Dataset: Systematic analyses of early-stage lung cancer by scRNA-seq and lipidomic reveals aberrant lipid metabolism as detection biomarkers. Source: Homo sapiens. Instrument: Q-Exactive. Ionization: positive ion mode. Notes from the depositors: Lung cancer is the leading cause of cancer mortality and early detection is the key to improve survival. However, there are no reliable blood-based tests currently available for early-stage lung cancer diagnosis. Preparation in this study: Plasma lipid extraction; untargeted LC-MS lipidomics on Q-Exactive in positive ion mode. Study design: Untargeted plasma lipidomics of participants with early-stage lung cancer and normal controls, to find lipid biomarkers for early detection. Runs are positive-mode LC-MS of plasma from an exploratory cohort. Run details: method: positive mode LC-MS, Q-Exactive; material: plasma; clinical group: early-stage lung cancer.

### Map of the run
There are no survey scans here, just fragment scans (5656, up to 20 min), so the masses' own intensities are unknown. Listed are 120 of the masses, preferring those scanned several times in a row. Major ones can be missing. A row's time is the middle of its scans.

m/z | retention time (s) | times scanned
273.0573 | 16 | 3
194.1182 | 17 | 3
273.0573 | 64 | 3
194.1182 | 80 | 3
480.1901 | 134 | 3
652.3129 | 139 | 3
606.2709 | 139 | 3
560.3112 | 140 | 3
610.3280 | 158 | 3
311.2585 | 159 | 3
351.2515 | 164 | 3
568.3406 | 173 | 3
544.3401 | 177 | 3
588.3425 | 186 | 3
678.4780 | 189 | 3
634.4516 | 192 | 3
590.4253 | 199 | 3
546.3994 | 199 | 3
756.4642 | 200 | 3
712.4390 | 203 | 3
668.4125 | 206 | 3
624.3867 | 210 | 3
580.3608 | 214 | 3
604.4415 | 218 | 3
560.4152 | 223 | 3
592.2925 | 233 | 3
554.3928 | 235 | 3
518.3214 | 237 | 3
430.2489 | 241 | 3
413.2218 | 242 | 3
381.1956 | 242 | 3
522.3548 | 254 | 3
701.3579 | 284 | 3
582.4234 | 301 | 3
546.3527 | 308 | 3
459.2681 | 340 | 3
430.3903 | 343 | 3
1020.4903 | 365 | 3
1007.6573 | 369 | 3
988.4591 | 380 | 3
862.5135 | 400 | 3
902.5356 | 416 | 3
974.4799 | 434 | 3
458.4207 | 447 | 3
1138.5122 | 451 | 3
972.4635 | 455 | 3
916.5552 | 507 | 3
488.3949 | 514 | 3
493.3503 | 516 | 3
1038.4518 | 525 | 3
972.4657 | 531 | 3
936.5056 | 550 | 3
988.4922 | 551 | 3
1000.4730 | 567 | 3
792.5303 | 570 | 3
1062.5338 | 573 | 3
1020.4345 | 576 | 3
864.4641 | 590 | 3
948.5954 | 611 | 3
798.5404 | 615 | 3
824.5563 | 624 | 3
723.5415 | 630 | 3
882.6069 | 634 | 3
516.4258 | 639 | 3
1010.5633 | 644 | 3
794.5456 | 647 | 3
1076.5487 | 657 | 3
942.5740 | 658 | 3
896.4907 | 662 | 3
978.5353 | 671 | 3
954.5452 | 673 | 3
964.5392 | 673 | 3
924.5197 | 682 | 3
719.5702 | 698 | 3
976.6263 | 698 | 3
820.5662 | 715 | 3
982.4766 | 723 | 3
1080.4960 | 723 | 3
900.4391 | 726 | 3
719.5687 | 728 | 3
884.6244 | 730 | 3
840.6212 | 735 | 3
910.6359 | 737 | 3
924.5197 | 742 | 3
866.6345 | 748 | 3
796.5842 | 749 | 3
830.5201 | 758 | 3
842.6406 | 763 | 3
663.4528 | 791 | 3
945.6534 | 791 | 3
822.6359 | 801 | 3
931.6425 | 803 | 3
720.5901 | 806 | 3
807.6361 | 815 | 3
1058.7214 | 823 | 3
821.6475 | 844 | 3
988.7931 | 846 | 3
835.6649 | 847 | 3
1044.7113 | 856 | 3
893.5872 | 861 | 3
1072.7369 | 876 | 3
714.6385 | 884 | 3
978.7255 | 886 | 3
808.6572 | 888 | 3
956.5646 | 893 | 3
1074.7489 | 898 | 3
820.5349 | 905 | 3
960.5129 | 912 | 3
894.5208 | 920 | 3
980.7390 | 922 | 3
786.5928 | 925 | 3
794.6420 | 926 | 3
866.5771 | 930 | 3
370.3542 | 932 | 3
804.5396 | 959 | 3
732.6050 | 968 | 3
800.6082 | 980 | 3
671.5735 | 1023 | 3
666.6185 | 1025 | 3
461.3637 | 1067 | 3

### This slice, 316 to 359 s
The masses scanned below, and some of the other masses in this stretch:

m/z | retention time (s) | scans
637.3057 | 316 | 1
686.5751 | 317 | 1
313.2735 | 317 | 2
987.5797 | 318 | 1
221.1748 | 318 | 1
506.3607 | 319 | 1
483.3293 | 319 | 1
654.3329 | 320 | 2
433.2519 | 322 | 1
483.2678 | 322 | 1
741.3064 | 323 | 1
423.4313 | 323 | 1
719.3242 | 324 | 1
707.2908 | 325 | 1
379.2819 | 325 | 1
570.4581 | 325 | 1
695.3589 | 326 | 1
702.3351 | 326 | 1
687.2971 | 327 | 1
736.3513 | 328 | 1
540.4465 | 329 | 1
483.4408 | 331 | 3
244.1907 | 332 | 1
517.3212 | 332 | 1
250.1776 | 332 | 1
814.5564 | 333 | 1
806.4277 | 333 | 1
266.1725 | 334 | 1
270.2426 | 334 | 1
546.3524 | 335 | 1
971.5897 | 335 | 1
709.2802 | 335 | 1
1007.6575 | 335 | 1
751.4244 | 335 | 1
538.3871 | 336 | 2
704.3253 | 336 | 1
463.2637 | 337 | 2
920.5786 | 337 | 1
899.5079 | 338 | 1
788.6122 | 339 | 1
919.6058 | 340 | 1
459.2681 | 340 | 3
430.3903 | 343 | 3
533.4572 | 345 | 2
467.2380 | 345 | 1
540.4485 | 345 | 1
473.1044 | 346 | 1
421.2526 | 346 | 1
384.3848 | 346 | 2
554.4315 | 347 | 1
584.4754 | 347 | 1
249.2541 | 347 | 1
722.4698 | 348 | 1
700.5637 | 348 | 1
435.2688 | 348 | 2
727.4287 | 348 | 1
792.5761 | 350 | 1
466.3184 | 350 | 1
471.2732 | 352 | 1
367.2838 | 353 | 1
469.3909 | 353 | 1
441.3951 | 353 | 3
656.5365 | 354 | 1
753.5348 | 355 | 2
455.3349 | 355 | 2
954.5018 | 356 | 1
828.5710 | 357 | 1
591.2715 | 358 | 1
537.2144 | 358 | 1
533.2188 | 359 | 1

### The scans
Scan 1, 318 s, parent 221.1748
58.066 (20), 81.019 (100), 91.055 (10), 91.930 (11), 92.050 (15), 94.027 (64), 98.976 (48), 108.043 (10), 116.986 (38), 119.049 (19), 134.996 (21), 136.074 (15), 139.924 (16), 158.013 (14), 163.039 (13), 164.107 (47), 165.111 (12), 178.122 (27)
Fragments with one fitting formula: 92.050 C6H6N+, 58.066 C3H8N+.

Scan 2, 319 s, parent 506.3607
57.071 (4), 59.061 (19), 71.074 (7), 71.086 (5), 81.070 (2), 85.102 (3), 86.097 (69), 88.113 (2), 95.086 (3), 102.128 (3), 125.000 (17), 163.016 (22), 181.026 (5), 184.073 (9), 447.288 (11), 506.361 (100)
Tentative composition C26H53NO6P+. This scan alone may not settle the call.
Peak assignments: 57.071 = C4H9+; 71.086 = C5H11+; 85.102 = C6H13+; 86.097 = C5H12N+; 95.086 = C7H11+; 125.000 = C2H6O4P+; 163.016 = C5H8O4P+; 181.026 = C5H10O5P+; 447.288 = C23H44O6P+ (loss of C3H9N); 506.361 = precursor

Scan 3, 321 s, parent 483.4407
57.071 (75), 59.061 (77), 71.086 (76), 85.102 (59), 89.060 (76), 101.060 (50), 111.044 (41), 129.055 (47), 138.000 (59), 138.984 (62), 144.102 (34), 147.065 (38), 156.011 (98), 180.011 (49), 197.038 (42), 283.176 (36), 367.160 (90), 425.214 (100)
Ion formula C30H59O4+; adduct and structure open. This scan alone may not settle the call. Much of the strong signal is not assigned to this ion.

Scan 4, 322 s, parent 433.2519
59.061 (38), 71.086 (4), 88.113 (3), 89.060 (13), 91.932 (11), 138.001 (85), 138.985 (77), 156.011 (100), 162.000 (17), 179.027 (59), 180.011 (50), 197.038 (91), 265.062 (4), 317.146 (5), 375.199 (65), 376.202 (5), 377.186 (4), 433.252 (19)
Fragments with one fitting formula: 89.060 C4H9O2+, 59.061 C2H7N2+. Ranked ion formulas (unconfirmed): C24H37N2O3S+ 0.26.

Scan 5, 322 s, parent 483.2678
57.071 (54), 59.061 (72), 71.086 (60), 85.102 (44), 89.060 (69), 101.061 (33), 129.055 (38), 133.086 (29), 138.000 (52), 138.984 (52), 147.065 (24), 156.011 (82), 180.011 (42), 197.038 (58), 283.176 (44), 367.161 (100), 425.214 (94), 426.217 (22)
Fragments with one fitting formula: 89.060 C4H9O2+, 85.102 C6H13+, 71.086 C5H11+, 59.061 C2H7N2+, 57.071 C4H9+.

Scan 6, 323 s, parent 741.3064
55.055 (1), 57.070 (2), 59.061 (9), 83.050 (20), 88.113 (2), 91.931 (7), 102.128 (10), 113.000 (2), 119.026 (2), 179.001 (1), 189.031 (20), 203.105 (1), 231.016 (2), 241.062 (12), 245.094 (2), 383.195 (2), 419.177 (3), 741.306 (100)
Fragments with one fitting formula: 102.128 C6H16N+, 88.113 C5H14N+, 59.061 C2H7N2+, 57.070 C4H9+, 55.055 C4H7+.

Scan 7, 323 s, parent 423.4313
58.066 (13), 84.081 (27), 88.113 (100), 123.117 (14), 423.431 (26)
Likely N-(2,2,6,6-tetramethylpiperidin-4-yl)octadecanamide, CCCCCCCCCCCCCCCCCC(=O)NC1CC(C)(C)NC(C)(C)C1 or a close isomer (C27H54N2O, [M+H]+).
Peak assignments: 58.066 = C3H8N+; 84.081 = C5H10N+; 88.113 = C5H14N+; 123.117 = C9H15+; 423.431 = precursor

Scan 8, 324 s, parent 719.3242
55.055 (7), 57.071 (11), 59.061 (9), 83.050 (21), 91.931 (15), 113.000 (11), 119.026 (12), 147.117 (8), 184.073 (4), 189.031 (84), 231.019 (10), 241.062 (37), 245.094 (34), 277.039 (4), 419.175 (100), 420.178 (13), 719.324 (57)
Fragments with one fitting formula: 59.061 C2H7N2+, 57.071 C4H9+, 55.055 C4H7+.

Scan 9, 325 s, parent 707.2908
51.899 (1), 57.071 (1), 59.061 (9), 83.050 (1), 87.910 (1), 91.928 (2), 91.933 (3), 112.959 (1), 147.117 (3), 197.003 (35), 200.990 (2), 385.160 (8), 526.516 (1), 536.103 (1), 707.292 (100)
Fragments with one fitting formula: 147.117 C11H15+, 59.061 C2H7N2+.

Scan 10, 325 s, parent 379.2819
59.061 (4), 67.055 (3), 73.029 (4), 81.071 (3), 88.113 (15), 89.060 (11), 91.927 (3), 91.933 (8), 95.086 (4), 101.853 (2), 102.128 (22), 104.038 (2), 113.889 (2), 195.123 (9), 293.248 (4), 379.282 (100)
Fragments with one fitting formula: 102.128 C6H16N+, 95.086 C7H11+, 89.060 C4H9O2+, 88.113 C5H14N+, 81.071 C6H9+, 73.029 C3H5O2+, 67.055 C5H7+, 59.061 C2H7N2+.

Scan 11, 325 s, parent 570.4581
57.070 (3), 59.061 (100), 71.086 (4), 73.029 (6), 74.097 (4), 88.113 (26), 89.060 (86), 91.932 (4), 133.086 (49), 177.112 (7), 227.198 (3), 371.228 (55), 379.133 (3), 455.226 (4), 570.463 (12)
Tentative composition C29H64NO9+. This spectrum alone may not be enough to confirm it.
Peak assignments: 73.029 = C3H5O2+; 89.060 = C4H9O2+; 133.086 = C6H13O3+; 177.112 = C8H17O4+; 371.228 = C16H35O9+; 570.463 = precursor

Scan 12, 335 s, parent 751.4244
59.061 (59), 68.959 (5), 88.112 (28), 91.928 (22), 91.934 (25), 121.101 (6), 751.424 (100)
Fragments with one fitting formula: 121.101 C9H13+, 88.112 C5H14N+, 59.061 C2H7N2+.

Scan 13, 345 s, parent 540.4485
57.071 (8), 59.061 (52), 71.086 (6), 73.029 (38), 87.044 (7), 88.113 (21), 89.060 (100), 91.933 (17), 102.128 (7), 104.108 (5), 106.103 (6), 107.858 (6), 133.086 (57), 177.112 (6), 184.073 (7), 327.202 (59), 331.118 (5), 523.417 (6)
Tentative composition C28H62NO8+.
Peak assignments: 57.071 = C4H9+; 71.086 = C5H11+; 73.029 = C3H5O2+; 87.044 = C4H7O2+; 327.202 = C14H31O8+

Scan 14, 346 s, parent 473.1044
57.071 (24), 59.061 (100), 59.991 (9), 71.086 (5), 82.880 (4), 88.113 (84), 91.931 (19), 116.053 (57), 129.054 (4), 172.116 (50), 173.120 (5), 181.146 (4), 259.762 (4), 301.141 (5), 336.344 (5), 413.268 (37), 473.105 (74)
Fragments with one fitting formula: 88.113 C5H14N+, 59.061 C2H7N2+, 57.071 C4H9+.

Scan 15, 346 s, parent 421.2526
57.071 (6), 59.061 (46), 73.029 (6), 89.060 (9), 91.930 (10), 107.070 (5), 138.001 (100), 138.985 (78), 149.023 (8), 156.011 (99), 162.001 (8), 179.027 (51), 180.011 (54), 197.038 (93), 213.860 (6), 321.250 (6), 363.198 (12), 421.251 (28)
Fragments with one fitting formula: 107.070 C4H11O3+, 89.060 C4H9O2+, 73.029 C3H5O2+, 59.061 C2H7N2+, 57.071 C4H9+. Ranked ion formulas (unconfirmed): C23H37N2O3S+ 0.12.

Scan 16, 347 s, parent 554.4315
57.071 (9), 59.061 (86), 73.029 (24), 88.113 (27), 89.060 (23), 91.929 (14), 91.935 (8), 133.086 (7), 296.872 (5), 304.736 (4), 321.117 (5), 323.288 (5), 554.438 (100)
Fragments with one fitting formula: 89.060 C4H9O2+, 88.113 C5H14N+, 73.029 C3H5O2+, 59.061 C2H7N2+, 57.071 C4H9+. Ranked ion formulas (unconfirmed): C34H56N3O3+ 0.12.

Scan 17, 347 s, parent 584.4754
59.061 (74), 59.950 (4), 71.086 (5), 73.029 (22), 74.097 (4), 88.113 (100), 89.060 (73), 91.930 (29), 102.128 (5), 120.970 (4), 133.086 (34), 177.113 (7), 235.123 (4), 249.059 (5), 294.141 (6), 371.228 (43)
Fragments with one fitting formula: 89.060 C4H9O2+, 88.113 C5H14N+, 73.029 C3H5O2+, 71.086 C5H11+, 59.061 C2H7N2+.

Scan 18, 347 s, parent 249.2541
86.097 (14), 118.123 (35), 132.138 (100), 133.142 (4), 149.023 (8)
Fragments with one fitting formula: 132.138 C7H18NO+, 118.123 C6H16NO+.

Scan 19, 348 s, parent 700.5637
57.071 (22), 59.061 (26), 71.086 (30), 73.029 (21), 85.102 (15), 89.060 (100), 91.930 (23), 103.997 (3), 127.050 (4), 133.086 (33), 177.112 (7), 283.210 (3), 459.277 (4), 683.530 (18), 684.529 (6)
Tentatively CCCCCCCCCCCCCCCCOCCOCCOCCOCCOCCOCCOCCOCCOCCOCCO or a related isomer (C36H74O11, [M+NH4]+).
Peak assignments: 57.071 = C4H9+; 71.086 = C5H11+; 73.029 = C3H5O2+; 85.102 = C6H13+; 89.060 = C4H9O2+; 133.086 = C6H13O3+; 177.112 = C8H17O4+; 683.530 = C36H75O11+ (loss of NH3); 684.529 = C35H74NO11+ (loss of CH4)

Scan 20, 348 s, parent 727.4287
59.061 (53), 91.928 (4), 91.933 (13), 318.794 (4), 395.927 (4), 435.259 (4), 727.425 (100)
Ion formula C36H64NaO13+; adduct and structure open. This ion alone may not settle the call.

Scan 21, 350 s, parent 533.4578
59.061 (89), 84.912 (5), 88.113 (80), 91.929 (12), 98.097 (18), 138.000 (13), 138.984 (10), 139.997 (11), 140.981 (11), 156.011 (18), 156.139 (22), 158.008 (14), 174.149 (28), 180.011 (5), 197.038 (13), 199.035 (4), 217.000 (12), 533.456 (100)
Ion formula C32H62NaO4+; adduct and structure open. This ion alone may not settle the call. Much of the strong signal is not assigned to this ion.

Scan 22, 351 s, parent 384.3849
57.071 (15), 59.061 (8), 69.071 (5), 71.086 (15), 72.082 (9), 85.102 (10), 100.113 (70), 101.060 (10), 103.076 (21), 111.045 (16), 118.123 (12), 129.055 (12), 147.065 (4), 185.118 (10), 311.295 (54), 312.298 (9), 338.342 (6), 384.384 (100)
Tentative composition C24H50NO2+.
Peak assignments: 57.071 = C4H9+; 69.071 = C5H9+; 71.086 = C5H11+; 72.082 = C4H10N+; 85.102 = C6H13+; 100.113 = C6H14N+; 101.060 = C5H9O2+; 103.076 = C5H11O2+; 118.123 = C6H16NO+; 311.295 = C20H39O2+ (loss of C4H11N); 338.342 = C22H44NO+ (loss of C2H6O); 384.384 = precursor

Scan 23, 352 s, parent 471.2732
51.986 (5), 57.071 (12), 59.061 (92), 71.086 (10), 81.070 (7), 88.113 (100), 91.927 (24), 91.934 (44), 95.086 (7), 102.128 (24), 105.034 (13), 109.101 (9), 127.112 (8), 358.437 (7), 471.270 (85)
Ion formula C26H40NaO6+; adduct and structure open. This scan alone may not settle the call. Much of the strong signal is not assigned to this ion.

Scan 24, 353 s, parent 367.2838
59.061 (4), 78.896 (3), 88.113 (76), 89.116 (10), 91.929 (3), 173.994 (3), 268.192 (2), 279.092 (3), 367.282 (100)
Fragments with one fitting formula: 88.113 C5H14N+, 59.061 C2H7N2+.

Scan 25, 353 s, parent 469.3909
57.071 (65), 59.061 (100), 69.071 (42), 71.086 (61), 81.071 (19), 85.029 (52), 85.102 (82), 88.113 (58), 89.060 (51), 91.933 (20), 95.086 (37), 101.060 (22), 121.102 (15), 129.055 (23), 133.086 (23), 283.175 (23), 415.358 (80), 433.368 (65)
Tentative composition C28H53O5+. This scan alone may not settle the call.
Peak assignments: 57.071 = C4H9+; 69.071 = C5H9+; 71.086 = C5H11+; 81.071 = C6H9+; 85.029 = C4H5O2+; 85.102 = C6H13+; 95.086 = C7H11+; 101.060 = C5H9O2+; 121.102 = C9H13+; 129.055 = C6H9O3+; 415.358 = C28H47O2+ (loss of 3 H2O); 433.368 = C28H49O3+ (loss of 2 H2O)

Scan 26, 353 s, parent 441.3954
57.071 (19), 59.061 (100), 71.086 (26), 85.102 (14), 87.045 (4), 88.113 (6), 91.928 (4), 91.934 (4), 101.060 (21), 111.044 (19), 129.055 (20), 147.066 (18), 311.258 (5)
Ion C27H53O4+, likely [M+H]+ of C27H52O4; structure open. Class: Fatty Acyls.
Peak assignments: 57.071 = C4H9+; 71.086 = C5H11+; 85.102 = C6H13+; 101.060 = C5H9O2+; 111.044 = C6H7O2+; 129.055 = C6H9O3+; 147.066 = C6H11O4+; 311.258 = C19H35O3+
Candidates for C27H52O4 [M+H]+, with the chance of each: CCCCCCCCCCCCCOC(=O)CCCCC(=O)OCCCCCCCC (in silico) 0.14; other 0.86

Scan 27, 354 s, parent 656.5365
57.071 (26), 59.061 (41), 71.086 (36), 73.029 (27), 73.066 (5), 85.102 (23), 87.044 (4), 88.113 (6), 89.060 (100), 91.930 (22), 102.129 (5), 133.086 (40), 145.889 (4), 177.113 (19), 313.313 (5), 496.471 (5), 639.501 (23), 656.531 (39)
Tentative composition C34H74NO10+. This scan alone may not settle the call.
Peak assignments: 57.071 = C4H9+; 71.086 = C5H11+; 73.029 = C3H5O2+; 73.066 = C4H9O+; 85.102 = C6H13+; 87.044 = C4H7O2+; 313.313 = C20H41O2+; 496.471 = C31H62NO3+; 656.531 = precursor
Candidates for C34H70O10 [M+NH4]+, with the chance of each: CCCCCCCCCCCCCCCCOCCOCCOCCOCCOCCOCCOCCOCCOCCO 0.44; other 0.56

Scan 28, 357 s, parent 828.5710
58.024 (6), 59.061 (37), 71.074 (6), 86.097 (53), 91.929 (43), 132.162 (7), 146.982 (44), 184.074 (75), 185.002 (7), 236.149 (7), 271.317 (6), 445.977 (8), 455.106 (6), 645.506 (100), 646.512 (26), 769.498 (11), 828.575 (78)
A weak lead: PC 35:1;O2, C43H84NO10P, [M+Na]+.
Peak assignments: 86.097 = C5H12N+; 146.982 = C2H5NaO4P+; 236.149 = C10H22NO5+; 769.498 = C40H75NaO10P+ (loss of C3H9N); 828.575 = precursor

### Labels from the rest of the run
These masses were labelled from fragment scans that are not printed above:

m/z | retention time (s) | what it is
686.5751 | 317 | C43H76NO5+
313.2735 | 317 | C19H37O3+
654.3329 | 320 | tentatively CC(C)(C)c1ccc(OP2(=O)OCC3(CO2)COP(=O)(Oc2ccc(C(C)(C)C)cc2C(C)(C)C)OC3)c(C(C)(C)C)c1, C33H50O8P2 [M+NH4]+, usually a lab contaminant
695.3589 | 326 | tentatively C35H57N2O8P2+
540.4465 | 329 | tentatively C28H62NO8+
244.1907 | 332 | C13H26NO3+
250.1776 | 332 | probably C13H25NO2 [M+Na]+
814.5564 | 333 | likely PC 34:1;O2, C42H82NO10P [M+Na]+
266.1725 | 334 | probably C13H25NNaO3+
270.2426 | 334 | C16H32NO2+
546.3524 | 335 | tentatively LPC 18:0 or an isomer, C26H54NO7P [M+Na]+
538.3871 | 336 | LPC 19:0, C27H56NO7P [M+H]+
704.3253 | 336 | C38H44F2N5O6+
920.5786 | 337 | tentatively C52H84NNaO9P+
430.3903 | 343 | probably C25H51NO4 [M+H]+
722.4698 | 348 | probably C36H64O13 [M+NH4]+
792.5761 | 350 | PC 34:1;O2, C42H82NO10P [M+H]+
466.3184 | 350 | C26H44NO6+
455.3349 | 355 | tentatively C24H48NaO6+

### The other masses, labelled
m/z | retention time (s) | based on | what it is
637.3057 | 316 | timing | probably [M+H]+ of the molecule that gives 654.3329 (C33H50O8P2), usually a lab contaminant
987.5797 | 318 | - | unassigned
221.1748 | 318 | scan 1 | unassigned
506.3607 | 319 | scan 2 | tentatively C26H53NO6P+
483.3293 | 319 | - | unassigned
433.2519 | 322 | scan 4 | unassigned
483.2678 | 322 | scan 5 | unassigned
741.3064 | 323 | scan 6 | unassigned
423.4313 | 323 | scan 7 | likely N-(2,2,6,6-tetramethylpiperidin-4-yl)octadecanamide or an isomer, C27H54N2O [M+H]+, usually a lab contaminant
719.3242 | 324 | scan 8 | unassigned
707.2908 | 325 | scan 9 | unassigned
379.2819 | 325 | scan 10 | unassigned
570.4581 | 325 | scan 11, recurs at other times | tentatively C29H64NO9+ (perhaps background, or a peak's tail)
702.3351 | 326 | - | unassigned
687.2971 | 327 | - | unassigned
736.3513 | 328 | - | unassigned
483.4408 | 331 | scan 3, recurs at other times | probably C30H59O4+ (the spectrum may be mixed) (perhaps background, or a peak's tail)
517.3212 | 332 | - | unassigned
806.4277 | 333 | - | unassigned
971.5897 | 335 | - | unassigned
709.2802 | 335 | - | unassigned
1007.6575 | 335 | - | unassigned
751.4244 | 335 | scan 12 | unassigned
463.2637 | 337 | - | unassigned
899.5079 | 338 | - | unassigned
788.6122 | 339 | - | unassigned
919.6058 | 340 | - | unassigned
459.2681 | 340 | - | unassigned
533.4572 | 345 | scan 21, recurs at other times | probably C32H62NaO4+ (the spectrum may be mixed) (perhaps background, or a peak's tail)
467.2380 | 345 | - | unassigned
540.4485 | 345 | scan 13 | tentatively C28H62NO8+
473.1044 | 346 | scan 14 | unassigned
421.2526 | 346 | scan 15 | unassigned
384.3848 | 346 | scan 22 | tentatively C24H50NO2+
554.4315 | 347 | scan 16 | unassigned
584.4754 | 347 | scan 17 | unassigned
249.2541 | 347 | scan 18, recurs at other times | unassigned (perhaps background, or a peak's tail)
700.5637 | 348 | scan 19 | tentatively CCCCCCCCCCCCCCCCOCCOCCOCCOCCOCCOCCOCCOCCOCCOCCO or an isomer, C36H74O11 [M+NH4]+, usually a lab contaminant
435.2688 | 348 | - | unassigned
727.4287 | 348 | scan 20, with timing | probably [M+Na]+ of the molecule that gives 722.4698 (C36H64O13)
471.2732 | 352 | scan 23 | probably C26H40NaO6+ (the spectrum may be mixed)
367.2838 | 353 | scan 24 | unassigned
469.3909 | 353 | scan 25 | tentatively C28H53O5+
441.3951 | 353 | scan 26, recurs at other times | probably C27H52O4 [M+H]+ (perhaps background, or a peak's tail)
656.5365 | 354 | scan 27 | tentatively C34H74NO10+
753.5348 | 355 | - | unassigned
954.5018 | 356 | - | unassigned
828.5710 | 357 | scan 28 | tentatively PC 35:1;O2, C43H84NO10P [M+Na]+
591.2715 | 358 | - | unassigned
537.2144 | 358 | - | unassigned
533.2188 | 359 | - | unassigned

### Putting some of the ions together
- At 320 s, 2 masses probably come from one molecule, tentatively CC(C)(C)c1ccc(OP2(=O)OCC3(CO2)COP(=O)(Oc2ccc(C(C)(C)C)cc2C(C)(C)C)OC3)c(C(C)(C)C)c1 (C33H50O8P2), usually a lab contaminant: 654.3329 [M+NH4]+ and 637.3057 [M+H]+.
- At 348 s, 2 masses probably come from one molecule, C36H64O13: 722.4698 [M+NH4]+ and 727.4287 [M+Na]+.